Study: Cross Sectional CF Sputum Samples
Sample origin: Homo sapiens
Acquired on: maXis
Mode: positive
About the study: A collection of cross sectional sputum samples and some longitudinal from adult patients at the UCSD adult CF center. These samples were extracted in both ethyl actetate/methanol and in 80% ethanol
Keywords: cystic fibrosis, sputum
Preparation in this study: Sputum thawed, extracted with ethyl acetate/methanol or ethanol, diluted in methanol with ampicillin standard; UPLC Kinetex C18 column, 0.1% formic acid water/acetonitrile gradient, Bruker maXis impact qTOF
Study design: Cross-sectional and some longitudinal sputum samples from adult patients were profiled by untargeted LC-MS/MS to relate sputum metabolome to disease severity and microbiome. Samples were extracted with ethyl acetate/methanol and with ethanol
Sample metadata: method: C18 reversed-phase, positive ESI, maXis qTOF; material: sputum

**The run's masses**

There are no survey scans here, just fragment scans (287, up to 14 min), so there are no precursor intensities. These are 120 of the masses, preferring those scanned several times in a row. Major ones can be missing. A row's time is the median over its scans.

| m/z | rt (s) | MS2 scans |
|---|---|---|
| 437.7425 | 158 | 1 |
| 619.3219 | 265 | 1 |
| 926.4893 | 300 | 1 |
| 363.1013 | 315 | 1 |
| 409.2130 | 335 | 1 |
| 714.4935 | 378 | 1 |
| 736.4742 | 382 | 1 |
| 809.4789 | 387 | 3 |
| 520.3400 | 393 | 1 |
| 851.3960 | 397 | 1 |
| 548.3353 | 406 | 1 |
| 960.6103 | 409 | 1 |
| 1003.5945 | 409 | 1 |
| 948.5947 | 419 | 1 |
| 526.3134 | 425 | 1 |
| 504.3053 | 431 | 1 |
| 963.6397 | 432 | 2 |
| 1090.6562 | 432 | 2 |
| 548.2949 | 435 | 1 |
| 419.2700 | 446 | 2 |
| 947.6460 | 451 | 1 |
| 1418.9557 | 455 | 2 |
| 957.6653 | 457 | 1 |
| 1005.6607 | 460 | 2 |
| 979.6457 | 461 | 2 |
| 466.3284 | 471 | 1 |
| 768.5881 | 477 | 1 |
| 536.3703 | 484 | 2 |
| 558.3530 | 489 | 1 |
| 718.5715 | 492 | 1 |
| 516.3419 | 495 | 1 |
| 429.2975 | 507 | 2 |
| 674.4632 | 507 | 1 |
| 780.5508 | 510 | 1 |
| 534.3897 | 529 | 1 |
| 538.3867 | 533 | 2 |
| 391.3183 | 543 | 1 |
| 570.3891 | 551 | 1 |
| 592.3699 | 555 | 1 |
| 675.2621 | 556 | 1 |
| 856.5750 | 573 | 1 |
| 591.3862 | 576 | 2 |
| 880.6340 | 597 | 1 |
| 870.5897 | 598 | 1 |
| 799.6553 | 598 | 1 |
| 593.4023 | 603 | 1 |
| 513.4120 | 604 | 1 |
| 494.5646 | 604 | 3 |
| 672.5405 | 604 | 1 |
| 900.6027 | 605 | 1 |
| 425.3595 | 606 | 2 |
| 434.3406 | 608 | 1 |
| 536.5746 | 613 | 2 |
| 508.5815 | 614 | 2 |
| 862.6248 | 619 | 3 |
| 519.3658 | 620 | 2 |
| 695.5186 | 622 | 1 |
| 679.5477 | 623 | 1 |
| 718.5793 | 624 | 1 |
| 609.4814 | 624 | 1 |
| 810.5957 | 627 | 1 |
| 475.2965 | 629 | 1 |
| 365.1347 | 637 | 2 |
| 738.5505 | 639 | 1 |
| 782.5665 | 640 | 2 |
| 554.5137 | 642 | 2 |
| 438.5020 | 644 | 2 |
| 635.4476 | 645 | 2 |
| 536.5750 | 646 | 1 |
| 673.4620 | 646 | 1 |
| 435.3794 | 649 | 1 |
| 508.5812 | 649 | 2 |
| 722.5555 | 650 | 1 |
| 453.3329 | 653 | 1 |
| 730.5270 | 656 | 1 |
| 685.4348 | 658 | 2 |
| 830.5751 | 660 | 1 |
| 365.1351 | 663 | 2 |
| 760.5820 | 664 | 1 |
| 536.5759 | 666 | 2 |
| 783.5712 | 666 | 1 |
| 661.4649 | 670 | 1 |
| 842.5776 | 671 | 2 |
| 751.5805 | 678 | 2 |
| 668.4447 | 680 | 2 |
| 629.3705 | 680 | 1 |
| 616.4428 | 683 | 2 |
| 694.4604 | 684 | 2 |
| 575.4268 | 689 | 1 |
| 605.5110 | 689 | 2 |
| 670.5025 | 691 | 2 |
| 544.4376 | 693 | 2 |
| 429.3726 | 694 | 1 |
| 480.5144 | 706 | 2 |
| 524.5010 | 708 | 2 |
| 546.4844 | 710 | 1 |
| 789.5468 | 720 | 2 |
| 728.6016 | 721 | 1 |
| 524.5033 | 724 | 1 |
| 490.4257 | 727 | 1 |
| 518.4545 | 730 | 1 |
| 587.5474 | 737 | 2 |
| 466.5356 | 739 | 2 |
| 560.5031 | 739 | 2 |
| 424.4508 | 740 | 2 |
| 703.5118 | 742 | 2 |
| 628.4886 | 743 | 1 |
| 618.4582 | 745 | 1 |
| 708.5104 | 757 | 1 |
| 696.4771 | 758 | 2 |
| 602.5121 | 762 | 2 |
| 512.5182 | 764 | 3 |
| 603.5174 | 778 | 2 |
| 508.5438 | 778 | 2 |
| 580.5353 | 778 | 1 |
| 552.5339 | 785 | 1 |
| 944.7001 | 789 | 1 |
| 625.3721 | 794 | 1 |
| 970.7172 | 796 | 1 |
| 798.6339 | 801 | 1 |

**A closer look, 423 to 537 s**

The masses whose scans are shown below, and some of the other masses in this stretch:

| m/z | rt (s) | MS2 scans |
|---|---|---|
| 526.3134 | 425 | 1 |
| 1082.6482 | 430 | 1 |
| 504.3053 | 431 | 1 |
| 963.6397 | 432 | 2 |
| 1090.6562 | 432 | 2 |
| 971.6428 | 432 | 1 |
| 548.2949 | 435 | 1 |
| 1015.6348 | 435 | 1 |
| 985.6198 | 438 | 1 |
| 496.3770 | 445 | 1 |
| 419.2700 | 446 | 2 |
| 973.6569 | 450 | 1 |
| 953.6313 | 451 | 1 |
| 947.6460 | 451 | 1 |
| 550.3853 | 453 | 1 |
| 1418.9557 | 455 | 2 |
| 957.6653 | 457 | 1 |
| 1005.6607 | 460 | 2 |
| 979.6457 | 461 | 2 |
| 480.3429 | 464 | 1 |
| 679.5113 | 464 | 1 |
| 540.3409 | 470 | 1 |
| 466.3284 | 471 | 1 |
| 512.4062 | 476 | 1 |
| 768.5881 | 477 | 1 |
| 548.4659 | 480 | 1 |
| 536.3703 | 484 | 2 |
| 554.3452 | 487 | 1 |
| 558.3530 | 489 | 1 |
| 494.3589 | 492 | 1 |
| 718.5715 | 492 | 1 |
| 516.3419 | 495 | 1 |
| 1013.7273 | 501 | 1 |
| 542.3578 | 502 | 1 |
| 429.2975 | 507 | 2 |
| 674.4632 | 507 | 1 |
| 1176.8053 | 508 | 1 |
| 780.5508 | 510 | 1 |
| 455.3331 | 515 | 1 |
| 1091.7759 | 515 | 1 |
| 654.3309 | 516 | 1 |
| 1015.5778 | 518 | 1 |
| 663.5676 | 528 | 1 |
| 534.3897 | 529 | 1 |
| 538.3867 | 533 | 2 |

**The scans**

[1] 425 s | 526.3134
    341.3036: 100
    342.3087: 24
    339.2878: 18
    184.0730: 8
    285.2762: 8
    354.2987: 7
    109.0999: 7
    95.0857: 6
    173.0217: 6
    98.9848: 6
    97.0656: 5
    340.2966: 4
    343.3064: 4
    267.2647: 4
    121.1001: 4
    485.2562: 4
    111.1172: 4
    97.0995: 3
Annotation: Composition C24H49NO9P+; not identified further. (p = 1.00). Class: Glycerophospholipids.
Annotated peaks:
- m/z 354.2987 C21H40NO3+ (loss of C3H9O6P)
- m/z 341.3036 C21H41O3+ (loss of C3H8NO6P)
- m/z 339.2878 C21H39O3+ (loss of C3H10NO6P)
- m/z 184.0730 C5H15NO4P+
- m/z 173.0217 C3H10O6P+
- m/z 98.9848 H4O4P+
- m/z 97.0656 C6H9O+
- m/z 95.0857 C7H11+

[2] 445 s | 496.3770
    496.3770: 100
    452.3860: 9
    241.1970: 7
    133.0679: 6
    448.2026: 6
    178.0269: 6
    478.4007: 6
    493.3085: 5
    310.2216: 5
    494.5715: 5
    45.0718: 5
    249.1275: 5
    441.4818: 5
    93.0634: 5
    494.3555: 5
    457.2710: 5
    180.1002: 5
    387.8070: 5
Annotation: Tentative composition C25H55NO6P+. A better scan would help confirm this.

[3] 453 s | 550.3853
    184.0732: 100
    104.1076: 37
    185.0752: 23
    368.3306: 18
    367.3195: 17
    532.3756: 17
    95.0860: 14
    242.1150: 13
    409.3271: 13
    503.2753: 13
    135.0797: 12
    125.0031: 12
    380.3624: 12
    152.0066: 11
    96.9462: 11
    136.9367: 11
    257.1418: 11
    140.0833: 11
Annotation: Fragments are those of a lysophosphatidylcholine. Mass fits LPC 20:1, C28H56NO7P, as [M+H]+.
Annotated peaks:
- m/z 532.3756 C28H55NO6P+ (loss of H2O)
- m/z 368.3306 C26H42N+
- m/z 367.3195 C23H43O3+ (loss of C5H14NO4P)
- m/z 257.1418 C16H19NO2+•
- m/z 242.1150 C8H21NO5P+
- m/z 184.0732 C5H15NO4P+
- m/z 135.0797 C9H11O+
- m/z 104.1076 C5H14NO+
- m/z 95.0860 C7H11+

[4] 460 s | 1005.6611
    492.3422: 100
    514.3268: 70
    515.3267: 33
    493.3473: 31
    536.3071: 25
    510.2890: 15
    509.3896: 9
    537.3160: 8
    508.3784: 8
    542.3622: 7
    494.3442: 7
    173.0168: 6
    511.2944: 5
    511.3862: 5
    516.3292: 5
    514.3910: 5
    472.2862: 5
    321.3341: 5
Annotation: A weak lead: LPE O-20:2, C25H50NO6P, [2M+Na]+. This ion alone may not settle the call. (p = 0.56).
Annotated peaks:
- m/z 173.0168 C3H6N2NaO5+

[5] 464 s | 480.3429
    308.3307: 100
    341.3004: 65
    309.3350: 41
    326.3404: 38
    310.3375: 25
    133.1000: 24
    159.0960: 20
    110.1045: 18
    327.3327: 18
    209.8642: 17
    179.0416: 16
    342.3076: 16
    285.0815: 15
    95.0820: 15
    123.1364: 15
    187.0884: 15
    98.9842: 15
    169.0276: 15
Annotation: Tentative composition C24H51NO6P+. A better scan would help confirm this.

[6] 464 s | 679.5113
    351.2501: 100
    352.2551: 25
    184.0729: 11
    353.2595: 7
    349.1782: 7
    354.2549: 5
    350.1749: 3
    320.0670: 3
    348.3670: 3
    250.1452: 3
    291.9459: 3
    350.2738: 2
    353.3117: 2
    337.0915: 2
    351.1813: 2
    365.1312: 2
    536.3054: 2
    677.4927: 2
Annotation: Tentative composition C38H72NaO8+. (p = 0.61).
Annotated peaks:
- m/z 351.2501 C19H36NaO4+

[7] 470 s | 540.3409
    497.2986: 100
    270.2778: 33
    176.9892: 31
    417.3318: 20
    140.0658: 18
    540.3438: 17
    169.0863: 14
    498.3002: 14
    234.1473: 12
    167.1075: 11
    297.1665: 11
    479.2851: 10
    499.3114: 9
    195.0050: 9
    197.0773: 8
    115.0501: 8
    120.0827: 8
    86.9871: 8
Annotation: A weak lead: LPE O-22:3, C27H52NO6P, [M+Na]+. This ion alone may not settle the call. (p = 0.64).
Annotated peaks:
- m/z 540.3438 C27H52NNaO6P+ (precursor)
- m/z 497.2986 C25H47NaO6P+ (loss of C2H5N)
- m/z 417.3318 C25H46NaO3+ (loss of C2H6NO3P)
- m/z 270.2778 C17H36NO+
- m/z 169.0863 C9H13O3+
- m/z 167.1075 C10H15O2+

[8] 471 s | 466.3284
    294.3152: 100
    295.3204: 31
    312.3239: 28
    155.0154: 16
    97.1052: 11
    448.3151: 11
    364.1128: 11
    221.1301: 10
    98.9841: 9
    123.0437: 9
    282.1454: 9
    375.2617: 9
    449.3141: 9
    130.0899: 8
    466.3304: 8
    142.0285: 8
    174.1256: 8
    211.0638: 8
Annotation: A weak lead: LPE O-18:1, C23H48NO6P, [M+H]+. (p = 0.54).
Annotated peaks:
- m/z 466.3304 C23H49NO6P+ (precursor)
- m/z 312.3239 C20H42NO+ (loss of C3H7O5P)
- m/z 294.3152 C20H40N+ (loss of C3H9O6P)
- m/z 282.1454 C11H25NO5P+ (loss of C12H24O)
- m/z 221.1301 C10H22O3P+
- m/z 123.0437 C7H7O2+
- m/z 98.9841 H4O4P+

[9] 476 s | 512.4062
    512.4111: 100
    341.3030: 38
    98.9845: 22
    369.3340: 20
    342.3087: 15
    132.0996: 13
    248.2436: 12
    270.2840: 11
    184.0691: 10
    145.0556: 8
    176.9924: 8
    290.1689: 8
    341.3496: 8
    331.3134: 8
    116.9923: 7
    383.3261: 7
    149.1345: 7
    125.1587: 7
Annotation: Unknown.

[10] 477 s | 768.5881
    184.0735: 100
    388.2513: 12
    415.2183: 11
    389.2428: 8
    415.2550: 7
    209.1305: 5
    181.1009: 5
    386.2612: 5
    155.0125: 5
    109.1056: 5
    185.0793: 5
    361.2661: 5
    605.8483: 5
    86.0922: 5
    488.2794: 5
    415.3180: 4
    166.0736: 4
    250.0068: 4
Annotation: [M+H]+ of PC O-36:4, C44H82NO7P (rule-based lipid annotation). Only the total of carbons and double bonds is known.
Annotated peaks:
- m/z 488.2794 C24H43NO7P+
- m/z 415.3180 C27H43O3+
- m/z 389.2428 C20H38O5P+
- m/z 209.1305 C9H22O3P+
- m/z 184.0735 C5H15NO4P+
- m/z 181.1009 C14H13+

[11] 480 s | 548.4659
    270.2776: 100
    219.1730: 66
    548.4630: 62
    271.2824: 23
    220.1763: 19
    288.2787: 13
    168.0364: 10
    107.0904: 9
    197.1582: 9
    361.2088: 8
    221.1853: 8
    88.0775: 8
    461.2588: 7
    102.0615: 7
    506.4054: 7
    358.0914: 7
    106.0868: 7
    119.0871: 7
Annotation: Tentative composition C34H62NO4+. (p = 0.58).
Annotated peaks:
- m/z 548.4630 C34H62NO4+ (precursor)
- m/z 270.2776 C17H36NO+
- m/z 219.1730 C15H23O+
- m/z 106.0868 C4H12NO2+

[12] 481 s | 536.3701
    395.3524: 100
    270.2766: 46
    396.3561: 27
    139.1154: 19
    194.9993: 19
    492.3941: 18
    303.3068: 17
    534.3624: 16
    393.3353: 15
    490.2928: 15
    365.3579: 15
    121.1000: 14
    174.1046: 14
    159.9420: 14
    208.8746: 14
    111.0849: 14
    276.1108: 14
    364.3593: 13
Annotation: lysophosphatidylethanolamine; LPE 22:1; C27H54NO7P; [M+H]+.
Annotated peaks:
- m/z 395.3524 C25H47O3+ (loss of C2H8NO4P)
- m/z 393.3353 C25H45O3+
- m/z 364.3593 C24H46NO+ (loss of C3H9O6P)

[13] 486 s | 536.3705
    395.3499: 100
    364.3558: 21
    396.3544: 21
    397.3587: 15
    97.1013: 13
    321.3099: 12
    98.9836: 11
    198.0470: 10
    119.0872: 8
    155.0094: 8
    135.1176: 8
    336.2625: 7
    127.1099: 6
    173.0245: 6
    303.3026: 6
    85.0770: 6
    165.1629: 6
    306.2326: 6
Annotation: Fragments are those of a lysophosphatidylethanolamine. Mass fits LPE 22:1, C27H54NO7P, as [M+H]+.
Annotated peaks:
- m/z 395.3499 C25H47O3+ (loss of C2H8NO4P)
- m/z 364.3558 C24H46NO+ (loss of C3H9O6P)
- m/z 303.3026 C22H39+
- m/z 165.1629 C12H21+
- m/z 155.0094 C3H8O5P+
- m/z 135.1176 C10H15+
- m/z 98.9836 H4O4P+
- m/z 97.1013 C7H13+

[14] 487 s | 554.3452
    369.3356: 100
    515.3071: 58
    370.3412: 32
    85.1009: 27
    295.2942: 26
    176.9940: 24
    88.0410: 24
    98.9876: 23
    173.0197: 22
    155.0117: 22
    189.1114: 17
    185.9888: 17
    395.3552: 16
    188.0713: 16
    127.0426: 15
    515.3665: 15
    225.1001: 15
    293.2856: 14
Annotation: Tentative composition C26H53NO9P+. (p = 0.60). Class: Glycerophospholipids.
Annotated peaks:
- m/z 369.3356 C23H45O3+ (loss of C3H8NO6P)
- m/z 293.2856 C20H37O+
- m/z 225.1001 C11H15NO4+•
- m/z 189.1114 C9H17O4+
- m/z 188.0713 C11H10NO2+
- m/z 176.9940 C5H6O5P+
- m/z 173.0197 C3H10O6P+
- m/z 127.0426 C9H5N+•
- m/z 85.1009 C6H13+

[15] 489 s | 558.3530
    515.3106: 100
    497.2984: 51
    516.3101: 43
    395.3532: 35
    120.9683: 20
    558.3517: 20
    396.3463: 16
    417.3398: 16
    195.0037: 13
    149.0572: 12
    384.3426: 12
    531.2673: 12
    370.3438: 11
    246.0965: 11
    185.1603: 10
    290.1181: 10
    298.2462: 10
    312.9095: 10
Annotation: Ion C27H54NNaO7P+, likely [M+Na]+ of C27H54NO7P; structure open. (p = 0.99). Class: Glycerophospholipids.
Annotated peaks:
- m/z 558.3517 C27H54NNaO7P+ (precursor)
- m/z 515.3106 C25H49NaO7P+ (loss of C2H5N)
- m/z 497.2984 C25H47NaO6P+ (loss of C2H7NO)
- m/z 395.3532 C25H47O3+ (loss of C2H7NNaO4P)
- m/z 370.3438 C24H45NNa+ (loss of C3H9O7P)
- m/z 195.0037 C3H9NaO6P+
- m/z 149.0572 C7H10NaO2+
- m/z 120.9683 C2H2O4P+

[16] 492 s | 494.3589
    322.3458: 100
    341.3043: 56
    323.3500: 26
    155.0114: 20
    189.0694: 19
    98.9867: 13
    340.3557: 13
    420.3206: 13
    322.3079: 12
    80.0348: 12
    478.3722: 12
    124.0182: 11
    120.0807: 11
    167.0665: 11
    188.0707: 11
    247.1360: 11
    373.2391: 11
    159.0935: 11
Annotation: A weak lead: LPE O-20:1, C25H52NO6P, [M+H]+. A better scan would help confirm this. (p = 0.66).
Annotated peaks:
- m/z 420.3206 C22H47NO4P+ (loss of C3H6O2)
- m/z 341.3043 C21H41O3+ (loss of C4H12NO3P)
- m/z 340.3557 C22H46NO+ (loss of C3H7O5P)
- m/z 322.3458 C22H44N+ (loss of C3H9O6P)
- m/z 155.0114 C3H8O5P+
- m/z 120.0807 C8H10N+
- m/z 80.0348 CH6NO3+

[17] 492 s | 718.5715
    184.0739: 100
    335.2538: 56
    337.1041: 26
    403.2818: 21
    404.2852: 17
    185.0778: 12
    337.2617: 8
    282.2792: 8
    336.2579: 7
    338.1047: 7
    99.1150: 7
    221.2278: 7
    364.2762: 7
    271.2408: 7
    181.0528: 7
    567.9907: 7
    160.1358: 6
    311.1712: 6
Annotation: [M+H]+ of PC O-32:1, C40H80NO7P (rule-based lipid annotation). Only the total of carbons and double bonds is known.
Annotated peaks:
- m/z 282.2792 C18H36NO+
- m/z 271.2408 C20H31+
- m/z 221.2278 C16H29+
- m/z 184.0739 C5H15NO4P+

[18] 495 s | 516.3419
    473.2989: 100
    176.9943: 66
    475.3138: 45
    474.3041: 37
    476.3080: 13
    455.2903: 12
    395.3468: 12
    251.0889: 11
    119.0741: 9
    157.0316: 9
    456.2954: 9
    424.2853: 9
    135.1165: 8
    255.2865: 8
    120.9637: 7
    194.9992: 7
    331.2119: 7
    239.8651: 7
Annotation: Elutes with scan 16, and the two masses fit one molecule, C25H52NO6P, as [M+H]+ there and [M+Na]+ here. The ion is then C25H52NNaO6P+.
Annotated peaks:
- m/z 476.3080 C22H48NNaO6P+ (loss of C3H4)
- m/z 475.3138 C23H49NaO6P+ (loss of C2H3N)
- m/z 473.2989 C23H47NaO6P+ (loss of C2H5N)
- m/z 455.2903 C23H45NaO5P+ (loss of C2H7NO)
- m/z 395.3468 C23H48NaO3+ (loss of C2H4NO3P)
- m/z 135.1165 C10H15+

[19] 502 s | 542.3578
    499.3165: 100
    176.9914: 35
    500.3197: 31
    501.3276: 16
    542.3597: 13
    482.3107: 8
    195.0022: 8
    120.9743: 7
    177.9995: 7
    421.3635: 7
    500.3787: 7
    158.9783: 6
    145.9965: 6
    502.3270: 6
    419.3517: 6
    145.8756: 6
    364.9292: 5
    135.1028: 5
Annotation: A weak lead: LPE O-22:2, C27H54NO6P, [M+Na]+. (p = 0.58).
Annotated peaks:
- m/z 542.3597 C27H54NNaO6P+ (precursor)
- m/z 499.3165 C25H49NaO6P+ (loss of C2H5N)
- m/z 421.3635 C25H50NaO3+ (loss of C2H4NO3P)
- m/z 195.0022 C3H9NaO6P+
- m/z 176.9914 C3H7NaO5P+

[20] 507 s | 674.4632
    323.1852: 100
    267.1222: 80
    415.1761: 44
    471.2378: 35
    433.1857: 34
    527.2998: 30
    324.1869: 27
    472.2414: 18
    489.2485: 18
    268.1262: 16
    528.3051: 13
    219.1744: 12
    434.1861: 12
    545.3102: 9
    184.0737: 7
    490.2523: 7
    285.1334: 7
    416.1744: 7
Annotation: [M+NH4]+ of C39H60O8, probably CC(C)(C)c1cc(CCC(=O)OCC(CO)(CO)COC(=O)CCc2cc(C(C)(C)C)c(O)c(C(C)(C)C)c2)cc(C(C)(C)C)c1O. (p = 0.77).
Structure candidates for C39H60O8 [M+NH4]+, most likely first:
- CC(C)(C)c1cc(CCC(=O)OCC(CO)(CO)COC(=O)CCc2cc(C(C)(C)C)c(O)c(C(C)(C)C)c2)cc(C(C)(C)C)c1O 0.77
- not listed 0.23
Annotated peaks:
- m/z 545.3102 C31H45O8+ (loss of C8H19N)
- m/z 489.2485 C27H37O8+ (loss of C12H27N)
- m/z 433.1857 C23H29O8+
- m/z 323.1852 C18H27O5+
- m/z 285.1334 C14H21O6+
- m/z 267.1222 C14H19O5+
- m/z 219.1744 C15H23O+ from *Cc1cc(C(C)(C)C)c(O)c(C(C)(C)C)c1

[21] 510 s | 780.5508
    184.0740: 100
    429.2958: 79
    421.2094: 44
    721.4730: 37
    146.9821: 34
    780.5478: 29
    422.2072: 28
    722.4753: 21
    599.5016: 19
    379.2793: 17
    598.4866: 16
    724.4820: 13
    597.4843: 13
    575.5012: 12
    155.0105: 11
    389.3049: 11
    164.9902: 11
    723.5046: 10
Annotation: Probably PC 36:5, C44H78NO8P, as [M+H]+. (p = 0.75).
Annotated peaks:
- m/z 780.5478 C44H79NO8P+ (precursor)
- m/z 722.4753 C40H69NO8P+ (loss of C4H10)
- m/z 599.5016 C39H67O4+ (loss of C5H12NO4P)
- m/z 575.5012 C37H67O4+
- m/z 429.2958 C20H46O7P+
- m/z 422.2072 C22H33NO5P+
- m/z 389.3049 C25H41O3+
- m/z 184.0740 C5H15NO4P+
- m/z 155.0105 C3H8O5P+

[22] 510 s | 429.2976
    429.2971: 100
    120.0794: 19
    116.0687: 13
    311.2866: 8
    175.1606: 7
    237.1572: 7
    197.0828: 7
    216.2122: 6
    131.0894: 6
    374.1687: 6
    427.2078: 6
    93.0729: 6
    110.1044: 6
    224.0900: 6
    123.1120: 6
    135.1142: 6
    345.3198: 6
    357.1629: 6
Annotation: Unassigned.

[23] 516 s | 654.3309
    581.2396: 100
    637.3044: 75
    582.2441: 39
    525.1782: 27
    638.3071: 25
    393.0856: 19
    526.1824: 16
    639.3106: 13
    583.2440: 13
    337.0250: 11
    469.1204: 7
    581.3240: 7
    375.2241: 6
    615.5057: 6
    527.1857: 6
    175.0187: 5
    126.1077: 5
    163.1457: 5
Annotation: Tentative composition C33H54NO8P2+. This spectrum alone may not be enough to confirm it. (p = 0.68).
Structure candidates for C33H50O8P2 [M+NH4]+, most likely first:
- CC(C)(C)c1ccc(OP2(=O)OCC3(CO2)COP(=O)(Oc2ccc(C(C)(C)C)cc2C(C)(C)C)OC3)c(C(C)(C)C)c1 0.34
- not listed 0.66
Annotated peaks:
- m/z 637.3044 C33H51O8P2+ (loss of NH3)
- m/z 583.2440 C28H43NO8P2+•
- m/z 581.2396 C29H43O8P2+ (loss of C4H11N)
- m/z 525.1782 C25H35O8P2+ (loss of C8H19N)
- m/z 469.1204 C21H27O8P2+ (loss of C12H27N)
- m/z 393.0856 C15H23O8P2+

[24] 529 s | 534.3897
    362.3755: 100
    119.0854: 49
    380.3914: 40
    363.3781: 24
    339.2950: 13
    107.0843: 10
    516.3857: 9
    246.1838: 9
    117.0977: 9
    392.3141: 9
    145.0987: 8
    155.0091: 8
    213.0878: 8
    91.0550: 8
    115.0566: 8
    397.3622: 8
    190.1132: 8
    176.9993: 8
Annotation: Fragments with one fitting formula: 119.0854 C9H11+, 91.0550 C7H7+.

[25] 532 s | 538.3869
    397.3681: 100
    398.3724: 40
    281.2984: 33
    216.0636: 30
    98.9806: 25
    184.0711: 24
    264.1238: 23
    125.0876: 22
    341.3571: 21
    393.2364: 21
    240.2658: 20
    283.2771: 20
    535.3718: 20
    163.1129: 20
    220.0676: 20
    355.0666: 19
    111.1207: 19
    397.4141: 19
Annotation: Tentative composition C27H57NO7P+.

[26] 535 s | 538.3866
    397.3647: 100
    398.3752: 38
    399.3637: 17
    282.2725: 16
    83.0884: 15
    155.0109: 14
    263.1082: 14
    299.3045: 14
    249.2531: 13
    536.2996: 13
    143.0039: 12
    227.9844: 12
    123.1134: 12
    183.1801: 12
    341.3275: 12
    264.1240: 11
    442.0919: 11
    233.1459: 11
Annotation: lysophosphatidylethanolamine; LPE 22:0; C27H56NO7P; [M+H]+.
Annotated peaks:
- m/z 397.3647 C25H49O3+ (loss of C2H8NO4P)
- m/z 155.0109 C3H8O5P+

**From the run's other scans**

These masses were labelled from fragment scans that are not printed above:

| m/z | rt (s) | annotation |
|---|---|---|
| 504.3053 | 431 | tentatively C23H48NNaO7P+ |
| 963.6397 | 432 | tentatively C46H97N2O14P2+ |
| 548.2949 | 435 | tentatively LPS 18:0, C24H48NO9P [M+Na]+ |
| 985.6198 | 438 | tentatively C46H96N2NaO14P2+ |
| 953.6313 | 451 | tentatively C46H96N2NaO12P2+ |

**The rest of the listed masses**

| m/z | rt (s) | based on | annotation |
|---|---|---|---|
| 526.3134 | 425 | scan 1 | C24H49NO9P+ |
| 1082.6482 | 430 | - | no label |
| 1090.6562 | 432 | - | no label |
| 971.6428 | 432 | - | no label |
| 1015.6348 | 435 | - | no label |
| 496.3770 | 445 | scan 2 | tentatively C25H55NO6P+ |
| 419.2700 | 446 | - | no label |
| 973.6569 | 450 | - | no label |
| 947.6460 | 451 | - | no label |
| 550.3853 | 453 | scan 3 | LPC 20:1, C28H56NO7P [M+H]+ |
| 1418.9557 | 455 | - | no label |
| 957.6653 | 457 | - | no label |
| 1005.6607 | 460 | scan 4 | tentatively LPE O-20:2, C25H50NO6P [2M+Na]+ |
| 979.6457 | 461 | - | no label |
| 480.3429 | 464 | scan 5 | tentatively C24H51NO6P+ |
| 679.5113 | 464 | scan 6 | tentatively C38H72NaO8+ |
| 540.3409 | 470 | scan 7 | tentatively LPE O-22:3, C27H52NO6P [M+Na]+ |
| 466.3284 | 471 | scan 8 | tentatively LPE O-18:1, C23H48NO6P [M+H]+ |
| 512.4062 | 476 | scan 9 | no label |
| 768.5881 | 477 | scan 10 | PC O-36:4, C44H82NO7P [M+H]+ |
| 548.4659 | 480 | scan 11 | tentatively C34H62NO4+ |
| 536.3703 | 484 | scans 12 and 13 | LPE 22:1, C27H54NO7P [M+H]+ |
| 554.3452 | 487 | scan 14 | tentatively C26H53NO9P+ |
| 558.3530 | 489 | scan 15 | probably C27H54NO7P [M+Na]+ |
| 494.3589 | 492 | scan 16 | tentatively LPE O-20:1, C25H52NO6P [M+H]+ |
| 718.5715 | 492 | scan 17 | PC O-32:1, C40H80NO7P [M+H]+ |
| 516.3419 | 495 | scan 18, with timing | probably [M+Na]+ of the molecule that gives 494.3589 (tentatively LPE O-20:1) |
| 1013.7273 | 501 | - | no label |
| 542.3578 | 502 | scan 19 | tentatively LPE O-22:2, C27H54NO6P [M+Na]+ |
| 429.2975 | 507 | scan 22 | no label |
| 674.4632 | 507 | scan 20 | likely CC(C)(C)c1cc(CCC(=O)OCC(CO)(CO)COC(=O)CCc2cc(C(C)(C)C)c(O)c(C(C)(C)C)c2)cc(C(C)(C)C)c1O, C39H60O8 [M+NH4]+, usually a lab contaminant |
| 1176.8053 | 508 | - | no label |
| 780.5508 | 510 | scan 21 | likely PC 36:5, C44H78NO8P [M+H]+ |
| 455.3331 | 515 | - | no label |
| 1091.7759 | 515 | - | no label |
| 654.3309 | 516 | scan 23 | tentatively C33H54NO8P2+ |
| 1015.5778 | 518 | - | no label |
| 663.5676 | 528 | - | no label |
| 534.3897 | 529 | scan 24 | no label |
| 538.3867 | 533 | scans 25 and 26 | LPE 22:0, C27H56NO7P [M+H]+ |

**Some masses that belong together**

- At 492 s, 2 masses probably come from one molecule, tentatively LPE O-20:1 (C25H52NO6P): 494.3589 [M+H]+ and 516.3419 [M+Na]+.